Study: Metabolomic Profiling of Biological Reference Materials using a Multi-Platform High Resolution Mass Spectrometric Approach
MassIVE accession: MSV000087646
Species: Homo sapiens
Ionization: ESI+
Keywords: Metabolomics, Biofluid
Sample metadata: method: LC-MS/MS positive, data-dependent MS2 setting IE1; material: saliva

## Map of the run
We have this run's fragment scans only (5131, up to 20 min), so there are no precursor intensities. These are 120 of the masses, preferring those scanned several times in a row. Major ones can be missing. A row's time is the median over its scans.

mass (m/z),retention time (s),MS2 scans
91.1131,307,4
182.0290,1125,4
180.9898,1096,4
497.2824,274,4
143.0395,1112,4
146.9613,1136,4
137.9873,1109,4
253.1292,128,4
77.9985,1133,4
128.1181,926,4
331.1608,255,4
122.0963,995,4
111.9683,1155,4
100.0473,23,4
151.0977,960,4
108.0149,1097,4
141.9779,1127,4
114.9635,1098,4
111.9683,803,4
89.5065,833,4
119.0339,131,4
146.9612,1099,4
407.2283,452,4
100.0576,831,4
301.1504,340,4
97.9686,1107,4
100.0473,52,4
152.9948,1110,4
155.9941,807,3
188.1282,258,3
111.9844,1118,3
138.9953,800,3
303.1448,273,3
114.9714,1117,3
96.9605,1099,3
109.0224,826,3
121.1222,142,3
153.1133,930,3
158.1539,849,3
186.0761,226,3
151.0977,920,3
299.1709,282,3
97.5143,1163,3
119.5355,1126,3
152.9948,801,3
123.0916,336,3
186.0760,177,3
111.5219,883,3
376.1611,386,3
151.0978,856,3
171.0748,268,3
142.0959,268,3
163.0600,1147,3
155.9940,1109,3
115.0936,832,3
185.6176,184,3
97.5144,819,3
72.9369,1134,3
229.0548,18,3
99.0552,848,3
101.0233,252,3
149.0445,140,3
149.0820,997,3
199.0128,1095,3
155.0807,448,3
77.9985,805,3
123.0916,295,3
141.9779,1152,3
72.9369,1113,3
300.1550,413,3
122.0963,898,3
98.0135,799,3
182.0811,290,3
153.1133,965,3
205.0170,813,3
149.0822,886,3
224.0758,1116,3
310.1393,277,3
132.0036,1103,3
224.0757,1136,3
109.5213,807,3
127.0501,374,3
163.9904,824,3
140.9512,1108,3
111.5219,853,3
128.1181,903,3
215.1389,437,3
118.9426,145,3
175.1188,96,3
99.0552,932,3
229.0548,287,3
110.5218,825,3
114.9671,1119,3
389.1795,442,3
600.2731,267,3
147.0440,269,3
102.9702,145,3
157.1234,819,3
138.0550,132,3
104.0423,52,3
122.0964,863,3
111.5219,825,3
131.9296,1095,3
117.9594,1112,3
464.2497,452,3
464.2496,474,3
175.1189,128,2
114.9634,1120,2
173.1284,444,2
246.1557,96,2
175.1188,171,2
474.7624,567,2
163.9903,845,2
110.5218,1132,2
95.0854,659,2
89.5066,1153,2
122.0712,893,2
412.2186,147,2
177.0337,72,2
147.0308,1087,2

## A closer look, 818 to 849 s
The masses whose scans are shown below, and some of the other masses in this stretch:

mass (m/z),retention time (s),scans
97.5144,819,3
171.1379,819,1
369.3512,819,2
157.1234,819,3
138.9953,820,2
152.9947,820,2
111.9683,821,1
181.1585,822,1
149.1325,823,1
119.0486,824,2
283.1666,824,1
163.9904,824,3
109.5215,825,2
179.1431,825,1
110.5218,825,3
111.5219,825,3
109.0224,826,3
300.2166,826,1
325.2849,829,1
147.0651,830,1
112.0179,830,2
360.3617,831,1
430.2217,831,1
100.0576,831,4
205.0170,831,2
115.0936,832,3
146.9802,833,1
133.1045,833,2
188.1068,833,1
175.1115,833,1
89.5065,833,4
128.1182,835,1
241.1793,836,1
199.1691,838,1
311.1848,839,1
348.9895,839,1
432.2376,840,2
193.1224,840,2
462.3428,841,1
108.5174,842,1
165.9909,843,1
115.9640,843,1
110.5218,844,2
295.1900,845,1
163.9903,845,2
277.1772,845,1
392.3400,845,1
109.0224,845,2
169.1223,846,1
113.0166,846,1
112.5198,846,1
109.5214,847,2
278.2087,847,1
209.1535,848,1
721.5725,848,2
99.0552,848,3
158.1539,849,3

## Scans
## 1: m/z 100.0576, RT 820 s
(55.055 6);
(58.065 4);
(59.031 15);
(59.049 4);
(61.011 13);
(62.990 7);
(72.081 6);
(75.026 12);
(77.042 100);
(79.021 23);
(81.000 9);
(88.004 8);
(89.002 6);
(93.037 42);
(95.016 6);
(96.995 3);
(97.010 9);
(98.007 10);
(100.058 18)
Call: Unknown.

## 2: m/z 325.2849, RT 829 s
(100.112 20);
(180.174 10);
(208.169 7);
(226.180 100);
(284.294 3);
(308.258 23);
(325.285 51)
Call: Composition C19H37N2O2+; not identified further.
Peak formulas, by exact mass: 325.285 precursor; 308.258 C19H34NO2+ loss of NH3; 226.180 C13H24NO2+ loss of C6H13N; 208.169 C13H22NO+ loss of C6H15NO; 180.174 C12H22N+ loss of C7H15NO2; 100.112 C6H14N+

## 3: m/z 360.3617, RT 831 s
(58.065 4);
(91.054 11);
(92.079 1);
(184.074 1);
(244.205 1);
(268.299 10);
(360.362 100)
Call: Cetalkonium, CCCCCCCCCCCCCCCC[N+](C)(C)Cc1ccccc1 or a close isomer (C25H46N, [M]+). Likely class: Benzene and substituted derivatives.
Peak formulas, by exact mass: 360.362 precursor; 268.299 C18H38N+ loss of C7H8; 91.054 C7H7+; 58.065 C3H8N+

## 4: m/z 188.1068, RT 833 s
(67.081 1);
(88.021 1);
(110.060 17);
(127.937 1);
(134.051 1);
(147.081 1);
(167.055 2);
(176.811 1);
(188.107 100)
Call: Ion C12H14NO+, likely [M+H]+ of C12H13NO; structure open.
Peak formulas, by exact mass: 188.107 precursor; 147.081 C10H11O+ loss of C2H3N; 110.060 C6H8NO+ loss of C6H6

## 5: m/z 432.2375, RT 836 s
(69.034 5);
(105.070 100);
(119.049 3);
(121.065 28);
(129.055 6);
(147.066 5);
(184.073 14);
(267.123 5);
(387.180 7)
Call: Best ion formula, uncertain: C24H34NO6+.
Peak formulas, by exact mass: 387.180 C22H27O6+ loss of C2H7N; 267.123 C14H19O5+ loss of C10H15NO; 147.066 C6H11O4+; 129.055 C6H9O3+; 121.065 C8H9O+; 105.070 C8H9+; 69.034 C4H5O+

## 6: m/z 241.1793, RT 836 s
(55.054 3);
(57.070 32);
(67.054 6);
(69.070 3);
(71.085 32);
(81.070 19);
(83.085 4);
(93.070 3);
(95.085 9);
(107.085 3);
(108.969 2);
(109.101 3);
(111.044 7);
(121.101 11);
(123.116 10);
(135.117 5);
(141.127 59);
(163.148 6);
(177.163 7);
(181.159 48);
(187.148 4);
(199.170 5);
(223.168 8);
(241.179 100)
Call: Composition C14H25O3+; not identified further.
Peak formulas, by exact mass: 241.179 precursor; 199.170 C12H23O2+ loss of C2H2O; 187.148 C14H19+ loss of 3 H2O; 181.159 C12H21O+ loss of C2H4O2; 177.163 C13H21+ loss of CH2O2 + H2O; 163.148 C12H19+ loss of C2H6O3; 141.127 C9H17O+ loss of C5H8O2; 135.117 C10H15+ loss of C4H10O3; 123.116 C9H15+ loss of C5H10O3; 121.101 C9H13+ loss of C5H12O3; 111.044 C6H7O2+ loss of C8H18O; 109.101 C8H13+ loss of C6H12O3; 107.085 C8H11+ loss of C6H14O3; 95.085 C7H11+ loss of C7H14O3; 93.070 C7H9+ loss of C7H16O3; 83.085 C6H11+ loss of C8H14O3; 81.070 C6H9+ loss of C8H16O3; 71.085 C5H11+ loss of C9H14O3; 69.070 C5H9+ loss of C9H16O3; 67.054 C5H7+ loss of C9H18O3; 57.070 C4H9+ loss of C10H16O3; 55.054 C4H7+ loss of C10H18O3

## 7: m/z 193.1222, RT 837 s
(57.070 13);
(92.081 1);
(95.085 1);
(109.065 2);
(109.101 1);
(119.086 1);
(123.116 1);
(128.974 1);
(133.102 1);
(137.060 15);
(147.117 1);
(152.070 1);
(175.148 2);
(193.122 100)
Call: Composition C12H17O2+; not identified further.
Peak formulas, by exact mass: 193.122 precursor; 147.117 C11H15+ loss of CH2O2; 137.060 C8H9O2+ loss of C4H8; 133.102 C10H13+ loss of C2H4O2; 123.116 C9H15+ loss of C3H2O2; 119.086 C9H11+ loss of C3H6O2; 109.101 C8H13+ loss of C4H4O2; 109.065 C7H9O+ loss of C5H8O; 95.085 C7H11+ loss of C5H6O2; 57.070 C4H9+ loss of C8H8O2

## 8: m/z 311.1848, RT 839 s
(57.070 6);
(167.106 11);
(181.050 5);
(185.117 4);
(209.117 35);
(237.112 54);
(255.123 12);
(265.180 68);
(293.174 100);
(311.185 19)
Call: Composition C17H27O5+; not identified further.
Peak formulas, by exact mass: 311.185 precursor; 293.174 C17H25O4+ loss of H2O; 265.180 C16H25O3+ loss of CH2O2; 255.123 C13H19O5+ loss of C4H8; 237.112 C13H17O4+ loss of C4H10O; 209.117 C12H17O3+ loss of C5H10O2; 181.050 C9H9O4+ loss of C8H18O; 167.106 C10H15O2+ loss of C7H12O3; 57.070 C4H9+

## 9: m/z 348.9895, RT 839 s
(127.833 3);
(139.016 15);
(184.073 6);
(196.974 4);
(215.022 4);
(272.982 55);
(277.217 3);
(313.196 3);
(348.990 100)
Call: Likely Tris(1-chloro-2-propyl)phosphate, CC(CCl)OP(=O)(OC(C)CCl)OC(C)CCl or a close isomer (C9H18Cl3O4P, [M+Na]+). Likely class: Organic phosphoric acids and derivatives.
Possible structures for C9H18Cl3O4P [M+Na]+ (probability): 48% Tris(1-chloro-2-propyl)phosphate, CC(CCl)OP(=O)(OC(C)CCl)OC(C)CCl; 7% Tris(3-chloropropyl) phosphate, O=P(OCCCCl)(OCCCCl)OCCCCl; 6% bis(1-chloropropan-2-yl) 2-chloropropyl phosphate, CC(Cl)COP(=O)(OC(C)CCl)OC(C)CCl; 6% Tris(2-chloropropyl) phosphate, CC(Cl)COP(=O)(OCC(C)Cl)OCC(C)Cl; 33% not listed

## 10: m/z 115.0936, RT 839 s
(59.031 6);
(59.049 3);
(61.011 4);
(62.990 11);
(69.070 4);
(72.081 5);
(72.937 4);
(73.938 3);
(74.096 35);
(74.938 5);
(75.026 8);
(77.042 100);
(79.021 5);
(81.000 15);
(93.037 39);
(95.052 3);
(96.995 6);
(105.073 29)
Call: Unknown.

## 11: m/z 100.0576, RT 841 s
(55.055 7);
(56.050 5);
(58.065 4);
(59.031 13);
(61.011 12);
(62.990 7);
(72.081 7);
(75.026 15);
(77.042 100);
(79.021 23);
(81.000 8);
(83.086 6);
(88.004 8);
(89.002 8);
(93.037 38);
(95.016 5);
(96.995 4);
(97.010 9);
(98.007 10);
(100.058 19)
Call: Unknown.

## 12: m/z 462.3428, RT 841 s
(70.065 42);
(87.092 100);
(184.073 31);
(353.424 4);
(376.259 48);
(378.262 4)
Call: Low-mass fragments fit 87.092 C4H11N2+, 70.065 C4H8N+. Possible markers: 70.065 (proline immonium).

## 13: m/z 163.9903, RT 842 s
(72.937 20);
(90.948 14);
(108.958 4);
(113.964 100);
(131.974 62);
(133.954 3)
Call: Reads as inorganic or metal-containing ion.

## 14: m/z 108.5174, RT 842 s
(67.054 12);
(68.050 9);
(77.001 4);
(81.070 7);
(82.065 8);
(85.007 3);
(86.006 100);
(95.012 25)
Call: Not annotated.

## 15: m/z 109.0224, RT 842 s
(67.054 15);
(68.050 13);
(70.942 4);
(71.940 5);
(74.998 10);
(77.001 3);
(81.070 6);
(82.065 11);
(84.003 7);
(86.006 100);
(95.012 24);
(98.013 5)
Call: No confident match or formula.

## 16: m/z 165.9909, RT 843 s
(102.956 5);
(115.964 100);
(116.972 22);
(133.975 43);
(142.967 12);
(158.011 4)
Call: Reads as inorganic or metal-containing ion.

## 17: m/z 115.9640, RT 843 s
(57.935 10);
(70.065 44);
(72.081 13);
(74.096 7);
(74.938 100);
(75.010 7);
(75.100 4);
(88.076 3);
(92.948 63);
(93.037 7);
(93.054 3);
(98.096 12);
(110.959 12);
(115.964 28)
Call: Reads as inorganic or metal-containing ion.

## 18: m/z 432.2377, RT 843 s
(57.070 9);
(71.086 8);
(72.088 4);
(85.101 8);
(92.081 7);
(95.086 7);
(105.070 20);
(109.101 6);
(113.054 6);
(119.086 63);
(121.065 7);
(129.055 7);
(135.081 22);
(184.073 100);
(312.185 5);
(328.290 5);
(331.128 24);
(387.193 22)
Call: Low-mass fragments fit 135.081 C9H11O+, 129.055 C6H9O3+, 121.065 C8H9O+, 119.086 C9H11+, 109.101 C8H13+, 105.070 C8H9+, 95.086 C7H11+, 85.101 C6H13+, 71.086 C5H11+, 57.070 C4H9+.

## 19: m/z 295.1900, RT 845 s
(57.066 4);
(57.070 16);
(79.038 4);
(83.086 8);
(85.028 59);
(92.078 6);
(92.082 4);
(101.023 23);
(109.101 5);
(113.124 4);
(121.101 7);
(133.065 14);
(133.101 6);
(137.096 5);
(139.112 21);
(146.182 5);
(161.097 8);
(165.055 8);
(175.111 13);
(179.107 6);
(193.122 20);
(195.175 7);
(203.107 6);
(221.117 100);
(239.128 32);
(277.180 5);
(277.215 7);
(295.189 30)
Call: Ion C17H27O4+, likely [M+H]+ of C17H26O4; structure open.
Peak formulas, by exact mass: 295.189 precursor; 277.180 C17H25O3+ loss of H2O; 239.128 C13H19O4+ loss of C4H8; 221.117 C13H17O3+ loss of C4H10O; 195.175 C13H23O+ loss of C4H4O3; 193.122 C12H17O2+ loss of C5H10O2; 179.107 C11H15O2+ loss of C6H12O2; 175.111 C12H15O+ loss of C5H12O3; 165.055 C9H9O3+ loss of C8H18O; 161.097 C11H13O+ loss of C6H14O3; 139.112 C9H15O+ loss of C8H12O3; 137.096 C9H13O+ loss of C8H14O3; 133.101 C10H13+ loss of C7H14O4; 133.065 C9H9O+ loss of C8H18O3; 121.101 C9H13+ loss of C8H14O4; 109.101 C8H13+ loss of C9H14O4; 101.023 C4H5O3+ loss of C13H22O; 85.028 C4H5O2+; 83.086 C6H11+; 57.070 C4H9+

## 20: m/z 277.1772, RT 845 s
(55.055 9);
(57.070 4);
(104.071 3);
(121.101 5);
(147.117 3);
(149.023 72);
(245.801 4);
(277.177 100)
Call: Best ion formula, uncertain: C15H26NaO3+. This ion alone may not settle the call.

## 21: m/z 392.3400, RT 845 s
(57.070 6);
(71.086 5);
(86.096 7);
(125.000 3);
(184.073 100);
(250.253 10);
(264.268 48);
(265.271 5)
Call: Low-mass fragments fit 86.096 C5H12N+, 71.086 C5H11+, 57.070 C4H9+.

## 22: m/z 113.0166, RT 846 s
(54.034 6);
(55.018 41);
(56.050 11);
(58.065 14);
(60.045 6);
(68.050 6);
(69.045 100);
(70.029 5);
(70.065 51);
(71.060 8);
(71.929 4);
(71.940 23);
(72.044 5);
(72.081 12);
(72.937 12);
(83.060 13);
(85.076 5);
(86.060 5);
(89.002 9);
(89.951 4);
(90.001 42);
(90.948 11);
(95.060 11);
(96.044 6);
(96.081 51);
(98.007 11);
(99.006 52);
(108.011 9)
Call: Low-mass fragments fit 54.034 C3H4N+.

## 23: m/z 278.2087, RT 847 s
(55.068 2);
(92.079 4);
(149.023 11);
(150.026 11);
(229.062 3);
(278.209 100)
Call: Composition C15H29NNaO2+; not identified further. This ion alone may not settle the call.

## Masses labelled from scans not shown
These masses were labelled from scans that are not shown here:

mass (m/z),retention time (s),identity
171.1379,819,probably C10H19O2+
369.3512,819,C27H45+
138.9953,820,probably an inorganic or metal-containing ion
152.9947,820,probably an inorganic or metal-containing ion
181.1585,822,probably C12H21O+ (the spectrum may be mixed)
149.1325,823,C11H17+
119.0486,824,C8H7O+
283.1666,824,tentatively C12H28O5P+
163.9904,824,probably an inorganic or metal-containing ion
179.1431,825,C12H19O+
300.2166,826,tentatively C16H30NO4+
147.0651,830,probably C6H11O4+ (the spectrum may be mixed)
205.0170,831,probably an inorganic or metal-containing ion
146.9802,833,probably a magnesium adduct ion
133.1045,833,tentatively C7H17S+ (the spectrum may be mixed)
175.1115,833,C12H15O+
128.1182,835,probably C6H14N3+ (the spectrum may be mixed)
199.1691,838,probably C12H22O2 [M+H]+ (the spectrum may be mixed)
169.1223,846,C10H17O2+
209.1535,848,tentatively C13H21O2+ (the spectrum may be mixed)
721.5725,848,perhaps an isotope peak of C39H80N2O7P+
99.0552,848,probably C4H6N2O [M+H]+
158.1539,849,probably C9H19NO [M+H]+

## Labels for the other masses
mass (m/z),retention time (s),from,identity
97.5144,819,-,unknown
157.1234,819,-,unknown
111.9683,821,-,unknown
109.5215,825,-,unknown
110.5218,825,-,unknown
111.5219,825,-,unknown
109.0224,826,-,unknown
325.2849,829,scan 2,C19H37N2O2+
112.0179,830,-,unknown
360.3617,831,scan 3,"Cetalkonium or an isomer, C25H46N [M]+, usually a lab contaminant"
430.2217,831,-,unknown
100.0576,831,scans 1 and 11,unknown
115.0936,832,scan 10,unknown
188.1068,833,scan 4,probably C12H13NO [M+H]+
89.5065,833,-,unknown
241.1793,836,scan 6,C14H25O3+
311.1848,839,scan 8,C17H27O5+
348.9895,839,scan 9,"likely Tris(1-chloro-2-propyl)phosphate or an isomer, C9H18Cl3O4P [M+Na]+, usually a lab contaminant"
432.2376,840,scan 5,tentatively C24H34NO6+
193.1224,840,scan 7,C12H17O2+
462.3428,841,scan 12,unknown
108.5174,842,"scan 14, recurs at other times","unknown (perhaps background, or a peak's tail)"
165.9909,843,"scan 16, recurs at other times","probably an inorganic or metal-containing ion (perhaps background, or a peak's tail)"
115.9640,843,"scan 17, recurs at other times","probably an inorganic or metal-containing ion (perhaps background, or a peak's tail)"
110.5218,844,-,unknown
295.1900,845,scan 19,probably C17H26O4 [M+H]+
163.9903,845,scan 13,probably an inorganic or metal-containing ion
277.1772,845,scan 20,tentatively C15H26NaO3+
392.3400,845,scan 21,unknown
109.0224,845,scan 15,unknown
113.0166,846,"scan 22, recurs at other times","unknown (perhaps background, or a peak's tail)"
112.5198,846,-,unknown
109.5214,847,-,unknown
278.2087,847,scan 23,probably C15H29NNaO2+